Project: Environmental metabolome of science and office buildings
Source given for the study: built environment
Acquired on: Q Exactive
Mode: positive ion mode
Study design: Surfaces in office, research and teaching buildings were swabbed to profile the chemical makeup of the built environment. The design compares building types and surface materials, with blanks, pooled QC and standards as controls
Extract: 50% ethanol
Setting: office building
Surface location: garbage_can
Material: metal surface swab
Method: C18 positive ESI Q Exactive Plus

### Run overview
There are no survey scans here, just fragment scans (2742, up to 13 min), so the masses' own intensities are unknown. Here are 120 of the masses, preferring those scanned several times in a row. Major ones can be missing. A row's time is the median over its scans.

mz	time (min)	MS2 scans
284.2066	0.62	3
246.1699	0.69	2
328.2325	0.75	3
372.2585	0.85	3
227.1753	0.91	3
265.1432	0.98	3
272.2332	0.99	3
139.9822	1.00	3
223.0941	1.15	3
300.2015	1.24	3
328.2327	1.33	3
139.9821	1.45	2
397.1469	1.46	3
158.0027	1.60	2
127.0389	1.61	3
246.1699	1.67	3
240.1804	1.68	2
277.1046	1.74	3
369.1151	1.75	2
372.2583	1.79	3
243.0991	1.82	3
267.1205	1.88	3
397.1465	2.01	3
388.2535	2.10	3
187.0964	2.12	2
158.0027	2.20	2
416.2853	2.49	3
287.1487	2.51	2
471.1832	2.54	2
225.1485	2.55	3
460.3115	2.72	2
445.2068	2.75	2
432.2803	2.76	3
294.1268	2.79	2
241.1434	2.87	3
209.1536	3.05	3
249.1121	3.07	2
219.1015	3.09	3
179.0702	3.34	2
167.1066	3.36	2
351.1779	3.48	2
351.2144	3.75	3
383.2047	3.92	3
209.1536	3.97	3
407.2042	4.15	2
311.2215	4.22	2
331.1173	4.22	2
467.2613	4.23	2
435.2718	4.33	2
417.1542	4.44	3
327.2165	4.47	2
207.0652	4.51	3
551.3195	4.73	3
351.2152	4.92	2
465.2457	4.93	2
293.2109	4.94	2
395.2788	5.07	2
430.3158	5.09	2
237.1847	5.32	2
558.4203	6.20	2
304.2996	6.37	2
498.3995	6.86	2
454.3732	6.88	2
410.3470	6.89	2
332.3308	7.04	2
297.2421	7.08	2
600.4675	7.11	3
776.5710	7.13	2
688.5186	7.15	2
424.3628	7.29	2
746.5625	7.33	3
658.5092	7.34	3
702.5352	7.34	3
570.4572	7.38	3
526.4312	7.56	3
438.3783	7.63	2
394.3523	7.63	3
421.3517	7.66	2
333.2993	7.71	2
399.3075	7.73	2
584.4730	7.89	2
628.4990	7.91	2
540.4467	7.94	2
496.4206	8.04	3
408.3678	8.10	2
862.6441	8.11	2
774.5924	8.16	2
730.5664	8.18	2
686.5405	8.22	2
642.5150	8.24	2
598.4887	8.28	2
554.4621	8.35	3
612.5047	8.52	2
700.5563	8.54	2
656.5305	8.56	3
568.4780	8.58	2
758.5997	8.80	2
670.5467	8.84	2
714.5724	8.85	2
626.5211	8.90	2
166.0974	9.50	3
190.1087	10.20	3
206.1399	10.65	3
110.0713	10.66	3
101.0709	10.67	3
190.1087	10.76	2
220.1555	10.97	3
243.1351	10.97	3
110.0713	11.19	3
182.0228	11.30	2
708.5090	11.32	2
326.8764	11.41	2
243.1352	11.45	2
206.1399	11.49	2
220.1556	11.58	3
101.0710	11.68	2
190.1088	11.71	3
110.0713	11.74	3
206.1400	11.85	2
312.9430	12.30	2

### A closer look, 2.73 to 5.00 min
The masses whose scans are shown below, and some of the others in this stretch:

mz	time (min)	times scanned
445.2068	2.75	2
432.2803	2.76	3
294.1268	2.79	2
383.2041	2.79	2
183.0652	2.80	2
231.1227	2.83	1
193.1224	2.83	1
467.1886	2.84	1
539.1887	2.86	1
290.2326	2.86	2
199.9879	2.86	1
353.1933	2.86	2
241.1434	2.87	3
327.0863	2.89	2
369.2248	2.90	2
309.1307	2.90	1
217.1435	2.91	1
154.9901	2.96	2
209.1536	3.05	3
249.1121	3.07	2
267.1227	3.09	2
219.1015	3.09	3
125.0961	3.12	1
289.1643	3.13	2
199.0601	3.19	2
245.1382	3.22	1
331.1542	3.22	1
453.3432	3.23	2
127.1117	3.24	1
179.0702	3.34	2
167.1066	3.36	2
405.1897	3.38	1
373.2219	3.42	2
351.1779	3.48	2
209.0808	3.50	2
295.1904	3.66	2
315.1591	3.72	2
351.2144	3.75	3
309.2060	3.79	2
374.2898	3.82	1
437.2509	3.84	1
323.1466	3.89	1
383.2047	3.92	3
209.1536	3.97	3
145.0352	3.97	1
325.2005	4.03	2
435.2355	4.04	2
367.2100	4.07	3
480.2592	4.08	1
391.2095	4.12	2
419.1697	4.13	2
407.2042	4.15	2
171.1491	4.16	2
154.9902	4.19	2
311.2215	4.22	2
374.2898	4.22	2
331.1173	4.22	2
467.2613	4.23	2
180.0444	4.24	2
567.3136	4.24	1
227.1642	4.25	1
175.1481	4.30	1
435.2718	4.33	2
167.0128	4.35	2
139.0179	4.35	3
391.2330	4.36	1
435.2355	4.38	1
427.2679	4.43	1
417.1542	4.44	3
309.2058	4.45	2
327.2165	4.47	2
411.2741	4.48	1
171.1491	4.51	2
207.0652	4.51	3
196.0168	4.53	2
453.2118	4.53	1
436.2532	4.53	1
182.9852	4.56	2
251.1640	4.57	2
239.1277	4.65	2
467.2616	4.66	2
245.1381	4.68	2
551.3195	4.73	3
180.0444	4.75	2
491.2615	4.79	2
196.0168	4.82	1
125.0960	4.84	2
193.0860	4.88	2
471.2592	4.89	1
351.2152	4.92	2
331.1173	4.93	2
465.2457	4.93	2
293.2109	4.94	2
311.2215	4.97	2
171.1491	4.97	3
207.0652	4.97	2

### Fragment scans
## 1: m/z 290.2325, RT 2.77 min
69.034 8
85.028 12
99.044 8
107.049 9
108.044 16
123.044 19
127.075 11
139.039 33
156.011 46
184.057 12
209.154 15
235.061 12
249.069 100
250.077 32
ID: Best ion formula, uncertain: C15H32NO4+. Some main peaks are unassigned, so the spectrum may be mixed.

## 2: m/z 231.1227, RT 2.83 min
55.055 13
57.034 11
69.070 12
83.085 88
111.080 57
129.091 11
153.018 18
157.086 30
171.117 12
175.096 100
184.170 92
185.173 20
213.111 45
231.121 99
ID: Neutral losses: H2O to 213.111, C6H10O5 to 69.070. Small ions: 157.086 C8H13O3+, 129.091 C7H13O2+, 111.080 C7H11O+, 83.085 C6H11+, 69.070 C5H9+, 57.034 C3H5O+, 55.055 C4H7+.

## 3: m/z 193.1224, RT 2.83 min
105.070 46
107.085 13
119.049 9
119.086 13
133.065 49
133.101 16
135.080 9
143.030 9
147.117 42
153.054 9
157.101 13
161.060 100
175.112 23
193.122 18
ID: The ion is C12H17O2+.
Candidates for C12H16O2 [M+H]+, with the chance of each: 0.11 Senkyunolide A, CCCCC1OC(=O)C2=C1CCC=C2 | 0.89 something else
Peaks: 105.070 C8H9+ loss of C4H8O2 | 107.085 C8H11+ loss of C4H6O2 | 119.049 C8H7O+ loss of C4H10O | 119.086 C9H11+ loss of C3H6O2 | 133.065 C9H9O+ loss of C3H8O | 133.101 C10H13+ loss of C2H4O2 | 135.080 C9H11O+ loss of C3H6O | 147.117 C11H15+ loss of CH2O2 | 157.101 C12H13+ loss of 2 H2O | 175.112 C12H15O+ loss of H2O | 193.122 C12H17O2+ precursor

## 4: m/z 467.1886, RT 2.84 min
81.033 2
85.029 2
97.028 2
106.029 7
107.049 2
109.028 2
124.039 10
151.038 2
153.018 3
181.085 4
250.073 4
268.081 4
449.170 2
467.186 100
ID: The ion is C21H32NaO10+. A better scan would help confirm this.

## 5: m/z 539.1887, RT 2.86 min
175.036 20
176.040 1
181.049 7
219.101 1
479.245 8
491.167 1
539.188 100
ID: Likely formula C27H32O10 ([M+Na]+, ion C27H32NaO10+).
Candidates for C27H32O10 [M+Na]+, with the chance of each: 0.24 COc1cc(C(O)C(CO)Oc2ccc(C(O)C(CO)c3ccc(O)c(OC)c3)cc2OC)ccc1O | 0.76 something else
Peaks: 175.036 C8H8NaO3+ | 181.049 C9H9O4+ | 491.167 C26H28NaO8+ loss of CH4O2 | 539.188 C27H32NaO10+ precursor

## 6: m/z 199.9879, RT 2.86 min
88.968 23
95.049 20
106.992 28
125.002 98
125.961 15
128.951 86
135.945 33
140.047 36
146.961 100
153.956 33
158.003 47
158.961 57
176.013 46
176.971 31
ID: Probably not a sample metabolite as such: iron adduct ion, FeC5H8N2O3+.

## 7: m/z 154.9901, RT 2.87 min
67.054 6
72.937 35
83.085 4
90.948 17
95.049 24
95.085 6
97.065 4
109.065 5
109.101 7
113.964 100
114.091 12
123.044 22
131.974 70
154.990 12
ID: Probably not a sample metabolite as such: iron adduct ion, FeC4H7N2O+.

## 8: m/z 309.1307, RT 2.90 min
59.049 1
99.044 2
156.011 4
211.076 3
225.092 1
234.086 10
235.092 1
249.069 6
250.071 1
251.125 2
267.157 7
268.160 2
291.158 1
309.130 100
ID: Best ion formula, uncertain: C14H22NaO6+.

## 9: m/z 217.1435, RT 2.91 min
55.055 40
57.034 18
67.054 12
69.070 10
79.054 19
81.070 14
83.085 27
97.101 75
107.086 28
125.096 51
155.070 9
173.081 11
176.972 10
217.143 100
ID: A weak lead: MG 8:0;O, C11H22O5, [M+H-H2O]+.
Peaks: 55.055 C4H7+ | 57.034 C3H5O+ | 67.054 C5H7+ | 69.070 C5H9+ | 79.054 C6H7+ | 81.070 C6H9+ | 83.085 C6H11+ | 97.101 C7H13+ | 107.086 C8H11+ | 125.096 C8H13O+ loss of C3H8O3 | 155.070 C8H11O3+ | 173.081 C8H13O4+ loss of C3H8 | 217.143 C11H21O4+ precursor

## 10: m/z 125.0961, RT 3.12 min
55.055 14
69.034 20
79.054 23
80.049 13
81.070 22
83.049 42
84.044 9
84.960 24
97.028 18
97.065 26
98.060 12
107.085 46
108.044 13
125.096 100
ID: Likely formula C8H12O ([M+H]+, ion C8H13O+).
Candidates for C8H12O [M+H]+, with the chance of each: 0.25 2-butylfuran, CCCCc1ccco1 | 0.08 octa-3,4-dien-2-one, CCCC=C=CC(C)=O | 0.06 2,3-Dimethyl-2-cyclohexen-1-one, CC1=C(C)C(=O)CCC1 | 0.61 something else
Peaks: 55.055 C4H7+ loss of C4H6O | 69.034 C4H5O+ loss of C4H8 | 79.054 C6H7+ loss of C2H6O | 81.070 C6H9+ loss of C2H4O | 83.049 C5H7O+ loss of C3H6 | 97.065 C6H9O+ loss of C2H4 | 107.085 C8H11+ loss of H2O | 125.096 C8H13O+ precursor

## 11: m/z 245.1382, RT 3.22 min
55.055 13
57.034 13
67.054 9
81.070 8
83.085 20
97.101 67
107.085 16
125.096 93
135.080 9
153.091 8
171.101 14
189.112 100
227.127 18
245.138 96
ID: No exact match. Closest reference: Diethyl 2-methyl-3-oxosuccinate, CCOC(=O)C(=O)C(C)C(=O)OCC ([M+H]+ 203.0914), shifted by +42.0470 (+C3H6). 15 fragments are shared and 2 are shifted. Ion C12H21O5+, neutral C12H20O5. The scaffold is a hypothesis.
Peaks: 55.055 C4H7+ | 57.034 C3H5O+ | 67.054 C5H7+ | 81.070 C6H9+ | 83.085 C6H11+ | 97.101 C7H13+ | 107.085 C8H11+ | 125.096 C8H13O+ | 135.080 C9H11O+ | 153.091 C9H13O2+ loss of C3H8O3 | 171.101 C9H15O3+ loss of C3H6O2 | 189.112 C9H17O4+ loss of C3H4O | 245.138 C12H21O5+ precursor

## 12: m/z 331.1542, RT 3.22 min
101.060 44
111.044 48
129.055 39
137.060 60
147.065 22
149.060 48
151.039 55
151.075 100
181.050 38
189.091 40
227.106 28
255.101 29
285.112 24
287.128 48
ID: The ion is C19H23O5+.
Peaks: 101.060 C5H9O2+ | 111.044 C6H7O2+ | 129.055 C6H9O3+ | 137.060 C8H9O2+ | 147.065 C6H11O4+ | 149.060 C9H9O2+ | 151.039 C8H7O3+ | 151.075 C9H11O2+ | 181.050 C9H9O4+ | 189.091 C12H13O2+ | 227.106 C15H15O2+ | 255.101 C16H15O3+ loss of C3H8O2 | 285.112 C17H17O4+ loss of C2H6O | 287.128 C17H19O4+ loss of C2H4O

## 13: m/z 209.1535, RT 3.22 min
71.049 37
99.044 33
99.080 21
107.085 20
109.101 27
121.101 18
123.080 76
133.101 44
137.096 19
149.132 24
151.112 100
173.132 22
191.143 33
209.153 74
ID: The ion is C13H21O2+.
Peaks: 71.049 C4H7O+ | 99.044 C5H7O2+ | 99.080 C6H11O+ | 107.085 C8H11+ | 109.101 C8H13+ | 121.101 C9H13+ loss of C4H8O2 | 123.080 C8H11O+ loss of C5H10O | 133.101 C10H13+ loss of C3H8O2 | 137.096 C9H13O+ loss of C4H8O | 149.132 C11H17+ loss of C2H4O2 | 151.112 C10H15O+ loss of C3H6O | 173.132 C13H17+ loss of 2 H2O | 191.143 C13H19O+ loss of H2O | 209.153 C13H21O2+ precursor

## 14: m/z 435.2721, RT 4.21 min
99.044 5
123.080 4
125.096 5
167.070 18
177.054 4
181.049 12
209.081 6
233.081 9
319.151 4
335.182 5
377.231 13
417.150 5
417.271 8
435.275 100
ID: Small ions: 125.096 C8H13O+, 123.080 C8H11O+, 99.044 C5H7O2+.

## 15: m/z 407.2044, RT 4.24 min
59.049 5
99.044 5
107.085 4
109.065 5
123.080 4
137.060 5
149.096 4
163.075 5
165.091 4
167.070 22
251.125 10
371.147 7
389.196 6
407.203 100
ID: Likely formula C20H32O7 ([M+Na]+, ion C20H32NaO7+).
Peaks: 59.049 C3H7O+ | 99.044 C5H7O2+ | 107.085 C8H11+ | 109.065 C7H9O+ | 123.080 C8H11O+ | 137.060 C8H9O2+ | 149.096 C10H13O+ | 163.075 C10H11O2+ | 165.091 C10H13O2+ | 167.070 C9H11O3+ | 251.125 C12H20NaO4+ | 407.203 C20H32NaO7+ precursor

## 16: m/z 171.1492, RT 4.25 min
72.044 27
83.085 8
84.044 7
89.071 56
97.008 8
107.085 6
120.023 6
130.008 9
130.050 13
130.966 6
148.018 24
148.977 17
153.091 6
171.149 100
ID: Tentatively 3-Cyclohexyl-1,1-dimethylurea, CN(C)C(=O)NC1CCCCC1 or a related isomer (C9H18N2O, [M+H]+).
Candidates for C9H18N2O [M+H]+, with the chance of each: 0.47 3-Cyclohexyl-1,1-dimethylurea, CN(C)C(=O)NC1CCCCC1 | 0.53 something else
Peaks: 72.044 C3H6NO+ loss of C6H13N | 83.085 C6H11+ loss of C3H8N2O | 84.044 C4H6NO+ loss of C5H13N | 89.071 C3H9N2O+ loss of C6H10 | 107.085 C8H11+ | 171.149 C9H19N2O+ precursor

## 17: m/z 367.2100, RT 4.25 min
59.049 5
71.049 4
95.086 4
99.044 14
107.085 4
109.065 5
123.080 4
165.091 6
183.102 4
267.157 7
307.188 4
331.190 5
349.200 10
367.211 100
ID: Best ion formula, uncertain: C20H31O6+. A better scan would help confirm this.
Peaks: 59.049 C3H7O+ | 71.049 C4H7O+ | 95.086 C7H11+ | 99.044 C5H7O2+ | 107.085 C8H11+ | 109.065 C7H9O+ | 123.080 C8H11O+ | 165.091 C10H13O2+ | 183.102 C10H15O3+ | 331.190 C20H27O4+ loss of 2 H2O | 349.200 C20H29O5+ loss of H2O | 367.211 C20H31O6+ precursor

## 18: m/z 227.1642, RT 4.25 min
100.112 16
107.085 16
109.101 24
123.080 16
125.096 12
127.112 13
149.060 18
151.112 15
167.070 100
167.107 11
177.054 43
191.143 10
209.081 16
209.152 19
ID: Likely formula C13H22O3 ([M+H]+, ion C13H23O3+). Some main peaks are unassigned, so the spectrum may be mixed.

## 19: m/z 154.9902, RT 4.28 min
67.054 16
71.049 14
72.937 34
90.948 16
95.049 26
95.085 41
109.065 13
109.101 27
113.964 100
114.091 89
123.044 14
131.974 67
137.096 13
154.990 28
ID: Probably not a sample metabolite as such: iron adduct ion, FeC4H7N2O+. A better scan would help confirm this.

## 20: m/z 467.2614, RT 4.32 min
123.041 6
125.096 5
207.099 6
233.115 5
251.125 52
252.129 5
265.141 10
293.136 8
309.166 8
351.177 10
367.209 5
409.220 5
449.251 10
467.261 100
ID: Likely formula C23H40O8 ([M+Na]+, ion C23H40NaO8+). A better scan would help confirm this.
Peaks: 123.041 C5H8NaO2+ | 125.096 C8H13O+ | 207.099 C10H16NaO3+ | 233.115 C12H18NaO3+ | 251.125 C12H20NaO4+ | 265.141 C13H22NaO4+ | 293.136 C14H22NaO5+ | 309.166 C15H26NaO5+ | 351.177 C17H28NaO6+ | 367.209 C18H32NaO6+ | 409.220 C20H34NaO7+ loss of C3H6O | 449.251 C23H38NaO7+ loss of H2O | 467.261 C23H40NaO8+ precursor

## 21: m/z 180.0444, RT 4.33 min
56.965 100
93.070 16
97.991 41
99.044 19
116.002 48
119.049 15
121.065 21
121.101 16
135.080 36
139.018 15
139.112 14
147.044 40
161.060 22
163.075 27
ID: No annotation.

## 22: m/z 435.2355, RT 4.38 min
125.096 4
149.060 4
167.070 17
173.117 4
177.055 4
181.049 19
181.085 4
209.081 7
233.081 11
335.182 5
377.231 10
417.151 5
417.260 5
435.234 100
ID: Candidate ion formulas, none certain: C22H36NaO7+ 0.08. Small ions: 173.117 C9H17O3+, 125.096 C8H13O+.

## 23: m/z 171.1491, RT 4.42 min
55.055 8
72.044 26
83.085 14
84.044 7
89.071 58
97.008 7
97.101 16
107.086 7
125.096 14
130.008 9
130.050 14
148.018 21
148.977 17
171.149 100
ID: Tentatively 3-Cyclohexyl-1,1-dimethylurea, CN(C)C(=O)NC1CCCCC1 or a related isomer (C9H18N2O, [M+H]+).
Candidates for C9H18N2O [M+H]+, with the chance of each: 0.47 3-Cyclohexyl-1,1-dimethylurea, CN(C)C(=O)NC1CCCCC1 | 0.53 something else
Peaks: 55.055 C4H7+ | 72.044 C3H6NO+ loss of C6H13N | 83.085 C6H11+ loss of C3H8N2O | 84.044 C4H6NO+ loss of C5H13N | 89.071 C3H9N2O+ loss of C6H10 | 97.101 C7H13+ loss of C2H6N2O | 107.086 C8H11+ | 125.096 C8H13O+ loss of CH6N2 | 171.149 C9H19N2O+ precursor

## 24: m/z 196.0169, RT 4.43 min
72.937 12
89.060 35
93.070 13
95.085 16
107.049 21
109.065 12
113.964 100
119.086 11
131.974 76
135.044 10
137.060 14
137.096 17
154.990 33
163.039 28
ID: Probably not a sample metabolite as such: iron adduct ion, FeC6H10N3O+.

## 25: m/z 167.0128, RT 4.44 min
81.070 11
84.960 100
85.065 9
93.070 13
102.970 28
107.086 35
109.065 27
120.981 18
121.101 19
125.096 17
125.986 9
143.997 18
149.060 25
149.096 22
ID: Reads as inorganic or metal-containing ion. A better scan would help confirm this.

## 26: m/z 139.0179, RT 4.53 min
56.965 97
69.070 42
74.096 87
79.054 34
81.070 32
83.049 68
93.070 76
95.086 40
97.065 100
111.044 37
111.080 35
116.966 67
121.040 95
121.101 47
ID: Unassigned.

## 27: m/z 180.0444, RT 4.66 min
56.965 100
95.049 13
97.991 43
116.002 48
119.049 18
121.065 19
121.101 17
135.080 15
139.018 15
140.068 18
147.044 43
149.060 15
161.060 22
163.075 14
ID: Probably not a sample metabolite as such: calcium adduct ion, CaC6H10N3O+. A better scan would help confirm this.

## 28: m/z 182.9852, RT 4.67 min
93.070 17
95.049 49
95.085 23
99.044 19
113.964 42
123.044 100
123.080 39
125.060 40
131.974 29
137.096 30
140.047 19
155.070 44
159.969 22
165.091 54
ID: Probably not a sample metabolite as such: iron adduct ion, FeC5H7N2O2+. A better scan would help confirm this.

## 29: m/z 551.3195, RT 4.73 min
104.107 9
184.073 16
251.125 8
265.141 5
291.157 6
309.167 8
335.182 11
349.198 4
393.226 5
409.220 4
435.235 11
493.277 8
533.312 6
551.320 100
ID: Small ions: 104.107 C5H14NO+. Often a marker: 104.107 (choline); isomers are possible.

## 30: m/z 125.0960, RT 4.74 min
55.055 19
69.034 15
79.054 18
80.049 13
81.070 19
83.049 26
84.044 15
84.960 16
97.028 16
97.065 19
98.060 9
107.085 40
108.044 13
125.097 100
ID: Likely formula C8H12O ([M+H]+, ion C8H13O+).
Candidates for C8H12O [M+H]+, with the chance of each: 0.05 5-ethyl-4-methylcyclopent-2-en-1-one, CCC1C(=O)C=CC1C | 0.04 4,5,5-trimethylcyclopent-2-en-1-one, CC1C=CC(=O)C1(C)C | 0.04 2,3-Dimethyl-2-cyclohexen-1-one, CC1=C(C)C(=O)CCC1 | 0.87 something else
Peaks: 55.055 C4H7+ loss of C4H6O | 69.034 C4H5O+ loss of C4H8 | 79.054 C6H7+ loss of C2H6O | 81.070 C6H9+ loss of C2H4O | 83.049 C5H7O+ loss of C3H6 | 97.065 C6H9O+ loss of C2H4 | 107.085 C8H11+ loss of H2O | 125.097 C8H13O+ precursor

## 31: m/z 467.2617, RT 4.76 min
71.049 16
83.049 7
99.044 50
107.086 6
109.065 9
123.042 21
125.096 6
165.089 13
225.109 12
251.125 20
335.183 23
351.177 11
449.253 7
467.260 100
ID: Best ion formula, uncertain: C23H40NaO8+.
Peaks: 71.049 C4H7O+ | 83.049 C5H7O+ | 99.044 C5H7O2+ | 107.086 C8H11+ | 109.065 C7H9O+ | 123.042 C5H8NaO2+ | 125.096 C8H13O+ | 165.089 C8H14NaO2+ | 225.109 C10H18NaO4+ | 251.125 C12H20NaO4+ | 335.183 C17H28NaO5+ | 351.177 C17H28NaO6+ | 467.260 C23H40NaO8+ precursor

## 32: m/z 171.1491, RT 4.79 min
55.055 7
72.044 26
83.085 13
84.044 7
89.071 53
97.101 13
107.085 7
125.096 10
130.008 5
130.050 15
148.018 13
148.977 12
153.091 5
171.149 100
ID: Likely formula C9H18N2O ([M+H]+, ion C9H19N2O+).
Candidates for C9H18N2O [M+H]+, with the chance of each: 0.14 3-Cyclohexyl-1,1-dimethylurea, CN(C)C(=O)NC1CCCCC1 | 0.86 something else
Peaks: 55.055 C4H7+ | 72.044 C3H6NO+ loss of C6H13N | 83.085 C6H11+ loss of C3H8N2O | 84.044 C4H6NO+ loss of C5H13N | 89.071 C3H9N2O+ loss of C6H10 | 97.101 C7H13+ loss of C2H6N2O | 107.085 C8H11+ | 125.096 C8H13O+ loss of CH6N2 | 171.149 C9H19N2O+ precursor

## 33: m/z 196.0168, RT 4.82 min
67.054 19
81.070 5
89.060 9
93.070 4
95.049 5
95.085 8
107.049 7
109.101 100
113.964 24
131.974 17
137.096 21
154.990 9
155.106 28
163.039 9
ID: Probably not a sample metabolite as such: iron adduct ion, FeC6H10N3O+. A better scan would help confirm this.

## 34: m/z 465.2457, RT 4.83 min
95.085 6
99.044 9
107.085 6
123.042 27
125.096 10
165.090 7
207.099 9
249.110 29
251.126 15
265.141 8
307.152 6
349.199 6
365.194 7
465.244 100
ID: Best ion formula, uncertain: C23H38NaO8+.
Peaks: 95.085 C7H11+ | 99.044 C5H7O2+ | 107.085 C8H11+ | 123.042 C5H8NaO2+ | 125.096 C8H13O+ | 207.099 C10H16NaO3+ | 249.110 C12H18NaO4+ | 251.126 C12H20NaO4+ | 265.141 C13H22NaO4+ | 307.152 C15H24NaO5+ | 349.199 C18H30NaO5+ | 365.194 C18H30NaO6+ | 465.244 C23H38NaO8+ precursor

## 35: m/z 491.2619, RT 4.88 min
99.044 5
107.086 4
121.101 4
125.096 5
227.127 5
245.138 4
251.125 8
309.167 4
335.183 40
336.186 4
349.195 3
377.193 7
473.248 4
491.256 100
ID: Small ions: 125.096 C8H13O+, 121.101 C9H13+, 107.086 C8H11+, 99.044 C5H7O2+.

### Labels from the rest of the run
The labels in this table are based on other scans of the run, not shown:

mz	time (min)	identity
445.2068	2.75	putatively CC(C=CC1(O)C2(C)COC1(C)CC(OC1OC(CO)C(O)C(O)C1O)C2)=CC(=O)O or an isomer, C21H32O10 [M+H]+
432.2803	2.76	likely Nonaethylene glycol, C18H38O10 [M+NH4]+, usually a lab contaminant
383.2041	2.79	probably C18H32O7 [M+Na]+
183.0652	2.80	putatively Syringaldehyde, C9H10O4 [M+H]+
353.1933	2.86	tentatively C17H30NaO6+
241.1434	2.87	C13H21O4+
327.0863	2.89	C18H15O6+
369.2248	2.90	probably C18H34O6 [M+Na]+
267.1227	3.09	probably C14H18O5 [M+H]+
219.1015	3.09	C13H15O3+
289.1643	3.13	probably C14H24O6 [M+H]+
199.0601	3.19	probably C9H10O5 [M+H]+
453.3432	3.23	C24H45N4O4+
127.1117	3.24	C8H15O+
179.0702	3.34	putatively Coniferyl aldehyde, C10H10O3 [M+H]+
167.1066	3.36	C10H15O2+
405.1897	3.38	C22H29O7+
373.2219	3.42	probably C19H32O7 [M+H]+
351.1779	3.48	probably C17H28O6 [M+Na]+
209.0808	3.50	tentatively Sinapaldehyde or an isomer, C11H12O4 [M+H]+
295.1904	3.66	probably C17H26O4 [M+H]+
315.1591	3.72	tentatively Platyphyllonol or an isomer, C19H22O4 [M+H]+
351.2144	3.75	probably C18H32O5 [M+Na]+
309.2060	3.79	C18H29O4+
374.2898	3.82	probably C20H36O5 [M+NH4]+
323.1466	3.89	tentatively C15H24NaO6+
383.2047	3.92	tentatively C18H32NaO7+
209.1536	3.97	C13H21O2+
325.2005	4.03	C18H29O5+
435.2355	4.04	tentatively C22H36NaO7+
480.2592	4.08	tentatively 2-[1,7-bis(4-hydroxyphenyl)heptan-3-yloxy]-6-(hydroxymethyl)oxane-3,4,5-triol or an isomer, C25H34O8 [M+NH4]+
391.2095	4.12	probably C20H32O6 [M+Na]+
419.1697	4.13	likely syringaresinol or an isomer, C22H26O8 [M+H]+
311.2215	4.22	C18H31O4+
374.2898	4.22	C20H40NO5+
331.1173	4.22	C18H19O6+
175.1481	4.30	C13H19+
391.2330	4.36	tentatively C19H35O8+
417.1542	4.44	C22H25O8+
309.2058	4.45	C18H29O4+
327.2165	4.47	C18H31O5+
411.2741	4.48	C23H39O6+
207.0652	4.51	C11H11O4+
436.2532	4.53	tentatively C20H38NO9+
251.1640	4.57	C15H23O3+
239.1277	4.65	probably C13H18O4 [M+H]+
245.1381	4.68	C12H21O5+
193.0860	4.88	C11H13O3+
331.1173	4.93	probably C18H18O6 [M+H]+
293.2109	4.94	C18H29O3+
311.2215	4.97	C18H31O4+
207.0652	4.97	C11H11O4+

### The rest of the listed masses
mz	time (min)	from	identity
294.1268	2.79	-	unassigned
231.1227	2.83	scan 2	unassigned
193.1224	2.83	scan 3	C12H17O2+
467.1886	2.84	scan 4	probably C21H32NaO10+
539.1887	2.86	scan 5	probably C27H32O10 [M+Na]+
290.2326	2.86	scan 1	tentatively C15H32NO4+ (the spectrum may be mixed)
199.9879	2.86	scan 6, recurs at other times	probably an iron adduct ion (perhaps background, or a peak's tail)
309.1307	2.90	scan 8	tentatively C14H22NaO6+
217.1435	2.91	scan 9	tentatively MG 8:0;O, C11H22O5 [M+H-H2O]+
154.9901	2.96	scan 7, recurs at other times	probably an iron adduct ion (perhaps background, or a peak's tail)
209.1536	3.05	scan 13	C13H21O2+
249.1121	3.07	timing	probably [M+H-H2O]+ of the molecule that gives 267.1227 (C14H18O5)
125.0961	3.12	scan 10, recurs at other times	probably C8H12O [M+H]+ (perhaps background, or a peak's tail)
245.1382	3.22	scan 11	probably C12H20O5 [M+H]+
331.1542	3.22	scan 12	C19H23O5+
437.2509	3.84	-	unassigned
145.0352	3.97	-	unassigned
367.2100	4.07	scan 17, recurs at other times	tentatively C20H31O6+ (perhaps background, or a peak's tail)
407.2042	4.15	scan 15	probably C20H32O7 [M+Na]+
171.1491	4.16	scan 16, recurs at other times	tentatively 3-Cyclohexyl-1,1-dimethylurea or an isomer, C9H18N2O [M+H]+ (perhaps background, or a peak's tail)
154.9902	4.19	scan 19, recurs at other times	probably an iron adduct ion (perhaps background, or a peak's tail)
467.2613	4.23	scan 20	probably C23H40O8 [M+Na]+
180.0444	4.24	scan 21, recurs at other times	unassigned (perhaps background, or a peak's tail)
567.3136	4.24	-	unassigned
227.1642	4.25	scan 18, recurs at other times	probably C13H22O3 [M+H]+ (the spectrum may be mixed) (perhaps background, or a peak's tail)
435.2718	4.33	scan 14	unassigned
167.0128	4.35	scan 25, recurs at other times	probably an inorganic or metal-containing ion (perhaps background, or a peak's tail)
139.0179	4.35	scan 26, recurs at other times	unassigned (perhaps background, or a peak's tail)
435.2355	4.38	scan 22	unassigned
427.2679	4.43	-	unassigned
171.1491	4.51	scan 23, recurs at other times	tentatively 3-Cyclohexyl-1,1-dimethylurea or an isomer, C9H18N2O [M+H]+ (perhaps background, or a peak's tail)
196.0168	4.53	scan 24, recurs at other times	probably an iron adduct ion (perhaps background, or a peak's tail)
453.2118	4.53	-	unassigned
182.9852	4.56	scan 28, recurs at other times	probably an iron adduct ion (perhaps background, or a peak's tail)
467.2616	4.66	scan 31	tentatively C23H40NaO8+
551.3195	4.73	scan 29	unassigned
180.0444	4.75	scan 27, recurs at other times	probably a calcium adduct ion (perhaps background, or a peak's tail)
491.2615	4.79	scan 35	unassigned
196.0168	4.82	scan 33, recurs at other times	probably an iron adduct ion (perhaps background, or a peak's tail)
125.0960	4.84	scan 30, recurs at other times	probably C8H12O [M+H]+ (perhaps background, or a peak's tail)
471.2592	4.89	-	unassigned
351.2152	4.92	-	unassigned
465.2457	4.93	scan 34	tentatively C23H38NaO8+
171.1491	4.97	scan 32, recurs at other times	probably C9H18N2O [M+H]+ (perhaps background, or a peak's tail)

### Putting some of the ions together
- At 3.09 min, 2 masses probably come from one molecule, C14H18O5: 267.1227 [M+H]+ and 249.1121 [M+H-H2O]+.